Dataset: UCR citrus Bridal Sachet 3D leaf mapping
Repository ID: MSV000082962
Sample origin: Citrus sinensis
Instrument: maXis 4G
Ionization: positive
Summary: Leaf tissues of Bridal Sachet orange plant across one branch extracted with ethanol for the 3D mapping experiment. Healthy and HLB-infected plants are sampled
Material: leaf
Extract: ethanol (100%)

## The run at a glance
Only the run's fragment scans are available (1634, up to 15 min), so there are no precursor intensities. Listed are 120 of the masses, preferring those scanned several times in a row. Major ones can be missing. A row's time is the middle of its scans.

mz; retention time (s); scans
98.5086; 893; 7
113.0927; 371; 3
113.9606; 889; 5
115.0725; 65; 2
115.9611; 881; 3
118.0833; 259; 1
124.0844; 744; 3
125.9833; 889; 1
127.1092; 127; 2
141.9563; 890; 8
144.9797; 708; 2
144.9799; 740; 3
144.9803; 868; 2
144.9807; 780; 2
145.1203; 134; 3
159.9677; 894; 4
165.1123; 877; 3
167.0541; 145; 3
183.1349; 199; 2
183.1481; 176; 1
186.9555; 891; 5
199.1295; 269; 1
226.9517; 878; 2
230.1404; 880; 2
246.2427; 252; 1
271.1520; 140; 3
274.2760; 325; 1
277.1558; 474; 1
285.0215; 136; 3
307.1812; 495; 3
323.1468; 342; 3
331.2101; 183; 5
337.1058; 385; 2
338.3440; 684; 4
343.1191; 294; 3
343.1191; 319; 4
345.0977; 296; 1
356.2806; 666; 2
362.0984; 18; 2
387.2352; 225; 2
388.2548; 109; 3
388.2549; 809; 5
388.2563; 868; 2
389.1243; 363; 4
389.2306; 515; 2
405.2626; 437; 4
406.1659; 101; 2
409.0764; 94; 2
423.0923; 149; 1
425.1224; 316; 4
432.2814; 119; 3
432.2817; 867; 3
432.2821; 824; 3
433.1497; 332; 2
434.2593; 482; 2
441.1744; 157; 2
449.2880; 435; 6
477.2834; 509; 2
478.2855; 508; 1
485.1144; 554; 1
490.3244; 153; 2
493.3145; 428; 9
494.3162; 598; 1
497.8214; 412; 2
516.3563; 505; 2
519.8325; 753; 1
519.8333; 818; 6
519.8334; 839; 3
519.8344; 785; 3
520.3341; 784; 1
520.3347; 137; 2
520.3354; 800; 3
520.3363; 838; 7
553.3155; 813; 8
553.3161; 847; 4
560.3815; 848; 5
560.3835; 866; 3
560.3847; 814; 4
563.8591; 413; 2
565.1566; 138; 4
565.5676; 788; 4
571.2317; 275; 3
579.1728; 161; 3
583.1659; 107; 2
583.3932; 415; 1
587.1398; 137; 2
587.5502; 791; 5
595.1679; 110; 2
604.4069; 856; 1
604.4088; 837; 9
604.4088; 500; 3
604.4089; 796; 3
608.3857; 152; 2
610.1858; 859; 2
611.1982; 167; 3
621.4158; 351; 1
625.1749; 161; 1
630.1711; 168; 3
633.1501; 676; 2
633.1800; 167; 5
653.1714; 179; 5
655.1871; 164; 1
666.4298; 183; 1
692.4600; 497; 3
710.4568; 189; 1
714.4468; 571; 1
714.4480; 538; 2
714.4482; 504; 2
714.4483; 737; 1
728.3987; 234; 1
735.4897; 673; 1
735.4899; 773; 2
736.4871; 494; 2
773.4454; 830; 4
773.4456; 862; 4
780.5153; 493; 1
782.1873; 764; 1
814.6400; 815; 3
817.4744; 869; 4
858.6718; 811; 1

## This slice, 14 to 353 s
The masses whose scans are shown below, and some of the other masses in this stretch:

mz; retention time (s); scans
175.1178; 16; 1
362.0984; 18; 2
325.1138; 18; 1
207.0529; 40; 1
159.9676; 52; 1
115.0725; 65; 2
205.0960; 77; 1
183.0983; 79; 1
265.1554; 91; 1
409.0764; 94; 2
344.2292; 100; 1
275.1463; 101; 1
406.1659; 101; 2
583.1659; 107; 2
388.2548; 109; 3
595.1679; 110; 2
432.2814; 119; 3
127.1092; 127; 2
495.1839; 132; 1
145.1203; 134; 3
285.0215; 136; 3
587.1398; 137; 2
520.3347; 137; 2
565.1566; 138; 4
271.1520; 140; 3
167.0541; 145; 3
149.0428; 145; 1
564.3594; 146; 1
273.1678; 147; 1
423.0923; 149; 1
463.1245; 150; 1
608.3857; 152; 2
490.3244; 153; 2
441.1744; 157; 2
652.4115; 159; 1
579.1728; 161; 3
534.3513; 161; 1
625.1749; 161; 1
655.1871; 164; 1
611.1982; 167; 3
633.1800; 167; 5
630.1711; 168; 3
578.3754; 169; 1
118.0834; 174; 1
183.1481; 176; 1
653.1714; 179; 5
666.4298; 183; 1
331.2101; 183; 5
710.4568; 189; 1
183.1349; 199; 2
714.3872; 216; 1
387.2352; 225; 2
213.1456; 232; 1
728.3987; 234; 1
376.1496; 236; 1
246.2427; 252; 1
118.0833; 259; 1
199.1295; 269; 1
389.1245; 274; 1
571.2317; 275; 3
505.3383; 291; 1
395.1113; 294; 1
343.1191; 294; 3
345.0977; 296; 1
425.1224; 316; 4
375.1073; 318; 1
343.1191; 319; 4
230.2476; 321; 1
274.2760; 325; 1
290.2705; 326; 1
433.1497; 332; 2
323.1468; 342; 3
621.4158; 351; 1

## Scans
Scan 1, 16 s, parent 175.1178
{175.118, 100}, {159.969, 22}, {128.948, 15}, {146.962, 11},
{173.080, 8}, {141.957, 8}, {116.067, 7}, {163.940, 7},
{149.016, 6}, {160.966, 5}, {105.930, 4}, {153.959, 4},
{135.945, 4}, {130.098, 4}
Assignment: The ion is C6H15N4O2+. This scan alone may not settle the call.

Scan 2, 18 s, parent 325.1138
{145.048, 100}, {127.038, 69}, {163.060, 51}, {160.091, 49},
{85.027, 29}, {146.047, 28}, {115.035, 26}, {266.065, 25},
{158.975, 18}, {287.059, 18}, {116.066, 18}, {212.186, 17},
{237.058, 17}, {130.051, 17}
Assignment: Ion formula probably C12H21O10+. (p = 0.86).
Peak formulas, by exact mass: 237.058 C8H13O8+ (C4H8O2 lost); 163.060 C6H11O5+; 145.048 C6H9O4+; 127.038 C6H7O3+; 85.027 C4H5O2+

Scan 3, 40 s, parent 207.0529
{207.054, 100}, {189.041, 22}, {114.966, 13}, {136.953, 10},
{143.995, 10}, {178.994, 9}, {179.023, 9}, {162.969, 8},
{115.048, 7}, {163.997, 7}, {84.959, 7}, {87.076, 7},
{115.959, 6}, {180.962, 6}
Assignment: Precursor loses H2O to 189.041. No confident formula. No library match.

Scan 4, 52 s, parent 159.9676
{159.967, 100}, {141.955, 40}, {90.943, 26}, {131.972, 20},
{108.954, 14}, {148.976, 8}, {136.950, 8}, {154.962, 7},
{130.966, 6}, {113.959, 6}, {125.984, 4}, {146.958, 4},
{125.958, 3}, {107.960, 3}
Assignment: Precursor loses H2O to 141.955, CO to 131.972. No confident formula. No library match.

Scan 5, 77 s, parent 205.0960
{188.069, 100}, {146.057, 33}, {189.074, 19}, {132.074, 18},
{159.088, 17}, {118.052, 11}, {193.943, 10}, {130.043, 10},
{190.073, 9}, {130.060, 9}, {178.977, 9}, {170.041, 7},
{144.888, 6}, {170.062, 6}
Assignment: [M+H]+ of C11H12N2O2, probably Tryptophan, NC(Cc1c[nH]c2ccccc12)C(=O)O. (p = 0.87). Likely class: Indoles and derivatives. This scan alone may not settle the call.
Peak formulas, by exact mass: 188.069 C11H10NO2+ (NH3 lost)
Chance of each structure for C11H12N2O2 [M+H]+: Tryptophan, NC(Cc1c[nH]c2ccccc12)C(=O)O (87%); other (13%)

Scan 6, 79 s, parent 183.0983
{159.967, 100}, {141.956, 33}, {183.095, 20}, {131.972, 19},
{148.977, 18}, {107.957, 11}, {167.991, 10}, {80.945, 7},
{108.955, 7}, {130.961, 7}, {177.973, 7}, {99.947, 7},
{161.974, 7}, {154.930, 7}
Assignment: Likely inorganic or metal-containing ion. (p = 0.80)

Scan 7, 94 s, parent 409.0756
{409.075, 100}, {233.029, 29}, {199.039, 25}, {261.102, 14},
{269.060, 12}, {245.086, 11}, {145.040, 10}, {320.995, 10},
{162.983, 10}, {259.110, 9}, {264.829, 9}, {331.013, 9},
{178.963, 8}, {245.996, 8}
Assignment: Ion formula probably C16H18NaO11+. This scan alone may not settle the call.

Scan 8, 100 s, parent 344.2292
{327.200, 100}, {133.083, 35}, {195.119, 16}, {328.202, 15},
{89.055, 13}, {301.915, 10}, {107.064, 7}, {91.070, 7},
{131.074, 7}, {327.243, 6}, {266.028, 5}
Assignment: [M+NH4]+ of C14H30O8, probably heptaethylene glycol, OCCOCCOCCOCCOCCOCCOCCO. (p = 0.89). Likely class: Organooxygen compounds. This scan alone may not settle the call.
Peak formulas, by exact mass: 327.200 C14H31O8+ (NH3 lost)
Chance of each structure for C14H30O8 [M+NH4]+: heptaethylene glycol, OCCOCCOCCOCCOCCOCCOCCO (89%); other (11%)

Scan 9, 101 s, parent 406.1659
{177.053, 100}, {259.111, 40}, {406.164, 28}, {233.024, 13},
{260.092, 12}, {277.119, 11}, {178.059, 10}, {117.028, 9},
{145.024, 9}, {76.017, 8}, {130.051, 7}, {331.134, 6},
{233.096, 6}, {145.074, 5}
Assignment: Ion formula probably C24H24NO5+. This scan alone may not settle the call. (p = 0.82).
Peak formulas, by exact mass: 406.164 C24H24NO5+ (precursor); 331.134 C22H19O3+ (C2H5NO2 lost); 277.119 C19H17O2+; 260.092 C14H14NO4+; 259.111 C19H15O+; 233.096 C17H13O+; 177.053 C10H9O3+; 130.051 C5H8NO3+

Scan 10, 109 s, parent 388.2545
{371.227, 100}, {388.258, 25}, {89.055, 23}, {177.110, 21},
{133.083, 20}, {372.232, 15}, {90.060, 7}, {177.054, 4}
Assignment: [M+NH4]+ of C16H34O9, probably Octaethylene glycol, OCCOCCOCCOCCOCCOCCOCCOCCO. This scan alone may not settle the call. (p = 0.85).
Peak formulas, by exact mass: 371.227 C16H35O9+ (NH3 lost); 177.054 C10H9O3+
Chance of each structure for C16H34O9 [M+NH4]+: Octaethylene glycol, OCCOCCOCCOCCOCCOCCOCCOCCO (85%); other (15%)

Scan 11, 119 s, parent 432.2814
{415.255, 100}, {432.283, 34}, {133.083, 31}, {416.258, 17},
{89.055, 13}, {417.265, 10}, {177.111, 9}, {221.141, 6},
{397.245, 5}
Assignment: [M+NH4]+ of C18H38O10, probably Nonaethylene glycol, OCCOCCOCCOCCOCCOCCOCCOCCOCCO. This scan alone may not settle the call. (p = 0.81).
Peak formulas, by exact mass: 432.283 C18H42NO10+ (precursor); 415.255 C18H39O10+ (NH3 lost); 397.245 C18H37O9+ (H2O + NH3 lost)
Chance of each structure for C18H38O10 [M+NH4]+: Nonaethylene glycol, OCCOCCOCCOCCOCCOCCOCCOCCOCCO (81%); other (19%)

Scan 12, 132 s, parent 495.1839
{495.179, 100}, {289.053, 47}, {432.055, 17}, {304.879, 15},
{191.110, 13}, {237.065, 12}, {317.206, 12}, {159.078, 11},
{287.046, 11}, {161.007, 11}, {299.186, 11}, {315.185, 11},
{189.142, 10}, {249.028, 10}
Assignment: Ion formula probably C24H31O11+. This scan alone may not settle the call.

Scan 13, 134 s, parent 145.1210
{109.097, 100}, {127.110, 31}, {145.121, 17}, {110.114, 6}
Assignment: The ion is C8H17O2+. This scan alone may not settle the call.

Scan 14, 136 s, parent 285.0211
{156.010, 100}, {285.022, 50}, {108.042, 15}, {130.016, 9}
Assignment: [M+H]+ of C10H9ClN4O2S, probably Sulfachloropyridazine, Nc1ccc(S(=O)(=O)Nc2ccc(Cl)nn2)cc1. (p = 0.90).
Peak formulas, by exact mass: 285.022 C10H10ClN4O2S+ (precursor); 156.010 C6H6NO2S+ (*S(=O)(=O)c1ccc(N)cc1); 130.016 C4H5ClN3+ (*Nc1ccc(Cl)nn1)
Chance of each structure for C10H9ClN4O2S [M+H]+: Sulfachloropyridazine, Nc1ccc(S(=O)(=O)Nc2ccc(Cl)nn2)cc1 (90%); Sulfaclozine, Nc1ccc(S(=O)(=O)Nc2cncc(Cl)n2)cc1 (4%); other (6%)

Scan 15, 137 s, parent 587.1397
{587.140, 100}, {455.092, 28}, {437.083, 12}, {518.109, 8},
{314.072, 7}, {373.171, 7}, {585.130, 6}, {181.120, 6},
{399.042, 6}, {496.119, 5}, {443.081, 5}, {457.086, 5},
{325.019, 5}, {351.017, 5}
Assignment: Tentatively Isovitexin 2''-O-arabinoside, O=c1cc(-c2ccc(O)cc2)oc2cc(O)c(C3OC(CO)C(O)C(O)C3OC3OCC(O)C(O)C3O)c(O)c12 or a related isomer (C26H28O14, [M+Na]+). This scan alone may not settle the call. (p = 0.54).
Peak formulas, by exact mass: 587.140 C26H28NaO14+ (precursor); 455.092 C21H20NaO10+; 325.019 C13H9O10+
Chance of each structure for C26H28O14 [M+Na]+: Isovitexin 2''-O-arabinoside, O=c1cc(-c2ccc(O)cc2)oc2cc(O)c(C3OC(CO)C(O)C(O)C3OC3OCC(O)C(O)C3O)c(O)c12 (13%); O=c1cc(-c2ccc(O)cc2)oc2c(C3OC(CO)C(O)C(O)C3OC3OC(CO)C(O)C3O)c(O)cc(O)c12 (6%); other (81%)

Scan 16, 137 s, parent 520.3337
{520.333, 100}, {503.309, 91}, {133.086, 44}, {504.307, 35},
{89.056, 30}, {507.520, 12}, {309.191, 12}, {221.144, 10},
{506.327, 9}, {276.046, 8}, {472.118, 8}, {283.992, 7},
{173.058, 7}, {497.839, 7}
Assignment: Ion formula probably C22H50NO12+. This scan alone may not settle the call.

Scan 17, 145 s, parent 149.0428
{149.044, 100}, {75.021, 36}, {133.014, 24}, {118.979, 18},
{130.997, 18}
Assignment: Ion formula probably C4H6N4NaO+. This scan alone may not settle the call.

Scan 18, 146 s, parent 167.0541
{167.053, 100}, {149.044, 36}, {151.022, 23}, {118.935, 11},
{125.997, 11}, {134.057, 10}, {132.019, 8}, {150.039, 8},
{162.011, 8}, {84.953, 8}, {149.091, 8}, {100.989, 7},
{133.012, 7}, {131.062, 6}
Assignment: Ion formula probably C5H11O6+. This scan alone may not settle the call.

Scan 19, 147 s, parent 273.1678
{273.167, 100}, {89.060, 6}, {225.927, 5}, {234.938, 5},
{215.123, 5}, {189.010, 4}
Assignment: The ion is C12H26NaO5+. Another ion of the same compound would help confirm this.

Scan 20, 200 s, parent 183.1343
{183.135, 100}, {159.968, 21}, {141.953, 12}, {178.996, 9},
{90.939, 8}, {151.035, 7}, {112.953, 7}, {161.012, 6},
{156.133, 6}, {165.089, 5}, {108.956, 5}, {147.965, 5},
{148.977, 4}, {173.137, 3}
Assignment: Ion formula probably C9H20NaO2+. Another ion of the same compound would help confirm this.

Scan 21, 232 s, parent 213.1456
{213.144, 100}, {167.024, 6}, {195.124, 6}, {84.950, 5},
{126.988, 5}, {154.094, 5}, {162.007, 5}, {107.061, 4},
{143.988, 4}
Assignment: The ion is C10H22NaO3+. Another ion of the same compound would help confirm this.

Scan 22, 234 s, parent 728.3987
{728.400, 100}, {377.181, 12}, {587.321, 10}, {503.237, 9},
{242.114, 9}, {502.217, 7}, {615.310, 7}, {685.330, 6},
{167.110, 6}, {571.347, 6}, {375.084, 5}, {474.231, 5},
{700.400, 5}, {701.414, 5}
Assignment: Ion formula probably C36H54N7O9+. This scan alone may not settle the call. (p = 0.69).
Peak formulas, by exact mass: 728.400 C36H54N7O9+ (precursor); 700.400 C35H54N7O8+ (CO lost); 502.217 C25H32N3O8+
Chance of each structure for C36H53N7O9 [M+H]+: CC(C)CC1NC(=O)C(Cc2ccc(O)cc2)NC(=O)CNC(=O)C(CO)NC(=O)C2CCCN2C(=O)C2CCCN2C(=O)C(CC(C)C)NC1=O (15%); Citrusin III, CC(C)CC1NC(=O)C2CCCN2C(=O)C(CO)NC(=O)CNC(=O)C(Cc2ccc(O)cc2)NC(=O)C2CCCN2C(=O)C(CC(C)C)NC1=O (6%); other (79%)

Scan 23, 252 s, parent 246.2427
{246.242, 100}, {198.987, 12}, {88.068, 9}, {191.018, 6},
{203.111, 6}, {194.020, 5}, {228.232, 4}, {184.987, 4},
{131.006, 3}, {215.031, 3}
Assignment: Ion formula probably C14H32NO2+.

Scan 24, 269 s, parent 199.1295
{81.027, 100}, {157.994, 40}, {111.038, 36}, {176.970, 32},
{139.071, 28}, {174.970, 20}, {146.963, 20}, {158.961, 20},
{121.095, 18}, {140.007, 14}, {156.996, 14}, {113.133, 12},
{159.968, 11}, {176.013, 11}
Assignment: Fragments with one fitting formula: 113.133 C8H17+. No confident formula. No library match.

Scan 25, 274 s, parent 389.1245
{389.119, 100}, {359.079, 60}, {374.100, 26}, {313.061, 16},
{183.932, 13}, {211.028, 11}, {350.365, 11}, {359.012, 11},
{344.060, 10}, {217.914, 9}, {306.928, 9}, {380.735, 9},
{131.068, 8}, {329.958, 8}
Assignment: The ion is C20H21O8+. This scan alone may not settle the call.

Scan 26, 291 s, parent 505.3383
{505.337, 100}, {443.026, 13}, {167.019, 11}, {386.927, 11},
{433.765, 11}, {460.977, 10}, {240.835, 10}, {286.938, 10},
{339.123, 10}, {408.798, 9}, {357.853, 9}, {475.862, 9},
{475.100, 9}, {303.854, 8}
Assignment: Ion formula probably C24H50NaO9+. Another ion of the same compound would help confirm this.

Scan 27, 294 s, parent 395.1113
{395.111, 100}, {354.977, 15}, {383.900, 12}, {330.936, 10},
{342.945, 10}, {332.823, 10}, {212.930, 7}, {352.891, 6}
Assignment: Ion formula probably C20H20NaO7+. This scan alone may not settle the call.

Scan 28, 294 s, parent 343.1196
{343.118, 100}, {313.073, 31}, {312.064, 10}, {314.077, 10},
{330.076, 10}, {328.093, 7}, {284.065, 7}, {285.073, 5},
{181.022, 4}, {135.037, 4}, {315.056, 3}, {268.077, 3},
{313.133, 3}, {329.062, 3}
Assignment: Ion formula probably C19H19O6+.

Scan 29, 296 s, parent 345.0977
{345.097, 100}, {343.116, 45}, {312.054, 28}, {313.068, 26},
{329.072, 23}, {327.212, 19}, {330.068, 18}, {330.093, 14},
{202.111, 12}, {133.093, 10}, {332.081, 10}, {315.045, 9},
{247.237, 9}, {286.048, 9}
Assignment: The ion is C18H17O7+. This scan alone may not settle the call. Much of the strong signal is not assigned to this ion.

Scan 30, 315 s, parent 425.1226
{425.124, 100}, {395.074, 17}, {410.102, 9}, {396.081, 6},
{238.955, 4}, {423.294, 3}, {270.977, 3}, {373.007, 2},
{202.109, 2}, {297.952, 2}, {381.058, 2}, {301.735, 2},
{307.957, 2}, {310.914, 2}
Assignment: Ion formula probably C21H22NaO8+.

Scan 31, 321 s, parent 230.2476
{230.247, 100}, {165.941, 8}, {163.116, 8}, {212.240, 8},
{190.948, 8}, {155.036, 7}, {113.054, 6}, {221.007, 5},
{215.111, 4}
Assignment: Ion formula probably C14H32NO+.

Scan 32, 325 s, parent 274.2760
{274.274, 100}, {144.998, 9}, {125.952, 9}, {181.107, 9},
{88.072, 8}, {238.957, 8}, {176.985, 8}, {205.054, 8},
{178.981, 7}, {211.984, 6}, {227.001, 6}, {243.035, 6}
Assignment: Ion formula probably C16H36NO2+. This scan alone may not settle the call.

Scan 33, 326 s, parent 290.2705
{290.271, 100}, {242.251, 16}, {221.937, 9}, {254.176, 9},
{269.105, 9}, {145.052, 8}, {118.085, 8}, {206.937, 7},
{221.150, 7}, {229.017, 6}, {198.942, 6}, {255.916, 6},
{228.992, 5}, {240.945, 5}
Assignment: Ion formula probably C16H36NO3+. This scan alone may not settle the call.

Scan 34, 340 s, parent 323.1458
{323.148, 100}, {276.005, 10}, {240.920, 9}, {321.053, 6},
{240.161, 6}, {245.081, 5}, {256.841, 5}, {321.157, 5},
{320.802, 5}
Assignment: The ion is C15H24NaO6+. Another ion of the same compound would help confirm this.

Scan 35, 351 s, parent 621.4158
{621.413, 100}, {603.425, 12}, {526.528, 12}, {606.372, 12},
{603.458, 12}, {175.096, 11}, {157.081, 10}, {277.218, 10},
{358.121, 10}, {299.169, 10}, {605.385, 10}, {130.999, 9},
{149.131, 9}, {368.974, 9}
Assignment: The ion is C30H62NaO11+. Another ion of the same compound would help confirm this.

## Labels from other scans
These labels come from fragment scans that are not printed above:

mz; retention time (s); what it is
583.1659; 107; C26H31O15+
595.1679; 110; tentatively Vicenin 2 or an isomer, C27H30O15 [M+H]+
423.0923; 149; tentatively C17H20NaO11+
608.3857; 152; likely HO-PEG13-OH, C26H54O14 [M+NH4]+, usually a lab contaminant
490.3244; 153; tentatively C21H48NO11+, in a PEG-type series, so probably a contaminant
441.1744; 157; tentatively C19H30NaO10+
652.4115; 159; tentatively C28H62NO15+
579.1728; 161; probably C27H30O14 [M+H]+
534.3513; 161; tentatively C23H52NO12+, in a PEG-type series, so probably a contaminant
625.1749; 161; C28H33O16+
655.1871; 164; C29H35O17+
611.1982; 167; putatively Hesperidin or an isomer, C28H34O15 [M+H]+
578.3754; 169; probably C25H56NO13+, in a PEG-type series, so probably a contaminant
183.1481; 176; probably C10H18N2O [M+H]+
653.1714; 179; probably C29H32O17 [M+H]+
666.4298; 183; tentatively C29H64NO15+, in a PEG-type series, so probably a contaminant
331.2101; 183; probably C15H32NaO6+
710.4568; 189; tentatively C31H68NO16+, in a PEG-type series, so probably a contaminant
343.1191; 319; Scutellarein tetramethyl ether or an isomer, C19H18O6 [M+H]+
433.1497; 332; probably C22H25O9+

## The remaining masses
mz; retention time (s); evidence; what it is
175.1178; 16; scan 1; probably C6H15N4O2+
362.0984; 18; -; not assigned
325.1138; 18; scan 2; tentatively C12H21O10+
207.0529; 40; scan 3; not assigned
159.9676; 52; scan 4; not assigned
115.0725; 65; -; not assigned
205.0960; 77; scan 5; likely Tryptophan, C11H12N2O2 [M+H]+
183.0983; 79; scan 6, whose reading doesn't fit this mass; not assigned
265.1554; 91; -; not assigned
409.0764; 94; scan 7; tentatively C16H18NaO11+
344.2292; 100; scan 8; likely heptaethylene glycol, C14H30O8 [M+NH4]+, usually a lab contaminant
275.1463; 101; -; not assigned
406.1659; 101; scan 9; tentatively C24H24NO5+
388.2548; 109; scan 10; likely Octaethylene glycol, C16H34O9 [M+NH4]+, usually a lab contaminant
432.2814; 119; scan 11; likely Nonaethylene glycol, C18H38O10 [M+NH4]+, usually a lab contaminant
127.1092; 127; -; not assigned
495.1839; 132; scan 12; tentatively C24H31O11+
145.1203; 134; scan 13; probably C8H17O2+
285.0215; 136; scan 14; likely Sulfachloropyridazine, C10H9ClN4O2S [M+H]+, often an added standard
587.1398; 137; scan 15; tentatively Isovitexin 2''-O-arabinoside or an isomer, C26H28O14 [M+Na]+
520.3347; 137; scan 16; tentatively C22H50NO12+
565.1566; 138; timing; probably [M+H]+ of the molecule that gives 587.1398 (tentatively Isovitexin 2''-O-arabinoside or an isomer)
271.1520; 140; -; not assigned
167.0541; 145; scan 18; tentatively C5H11O6+
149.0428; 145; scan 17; tentatively C4H6N4NaO+
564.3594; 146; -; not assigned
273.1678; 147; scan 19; probably C12H26NaO5+
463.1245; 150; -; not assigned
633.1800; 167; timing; probably [M+Na]+ of the molecule that gives 611.1982 (putatively Hesperidin or an isomer)
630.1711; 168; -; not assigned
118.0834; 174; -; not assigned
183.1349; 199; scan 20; tentatively C9H20NaO2+
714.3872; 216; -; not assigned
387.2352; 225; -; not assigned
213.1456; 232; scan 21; probably C10H22NaO3+
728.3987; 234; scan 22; tentatively C36H54N7O9+
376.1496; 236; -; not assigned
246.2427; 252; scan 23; tentatively C14H32NO2+
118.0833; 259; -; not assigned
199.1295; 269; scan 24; not assigned
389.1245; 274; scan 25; probably C20H21O8+
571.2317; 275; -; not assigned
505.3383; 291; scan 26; tentatively C24H50NaO9+
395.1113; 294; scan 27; tentatively C20H20NaO7+
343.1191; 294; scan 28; tentatively C19H19O6+
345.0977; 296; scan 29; probably C18H17O7+ (the spectrum may be mixed)
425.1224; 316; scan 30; tentatively C21H22NaO8+
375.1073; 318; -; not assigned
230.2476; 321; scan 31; tentatively C14H32NO+
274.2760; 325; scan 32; tentatively C16H36NO2+
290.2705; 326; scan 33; tentatively C16H36NO3+
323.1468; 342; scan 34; probably C15H24NaO6+
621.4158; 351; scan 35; probably C30H62NaO11+

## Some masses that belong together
- At 137 s, 2 masses probably come from one molecule, tentatively Isovitexin 2''-O-arabinoside or an isomer (C26H28O14): 587.1398 [M+Na]+ and 565.1566 [M+H]+.
- At 167 s, 2 masses probably come from one molecule, putatively Hesperidin or an isomer (C28H34O15): 611.1982 [M+H]+ and 633.1800 [M+Na]+.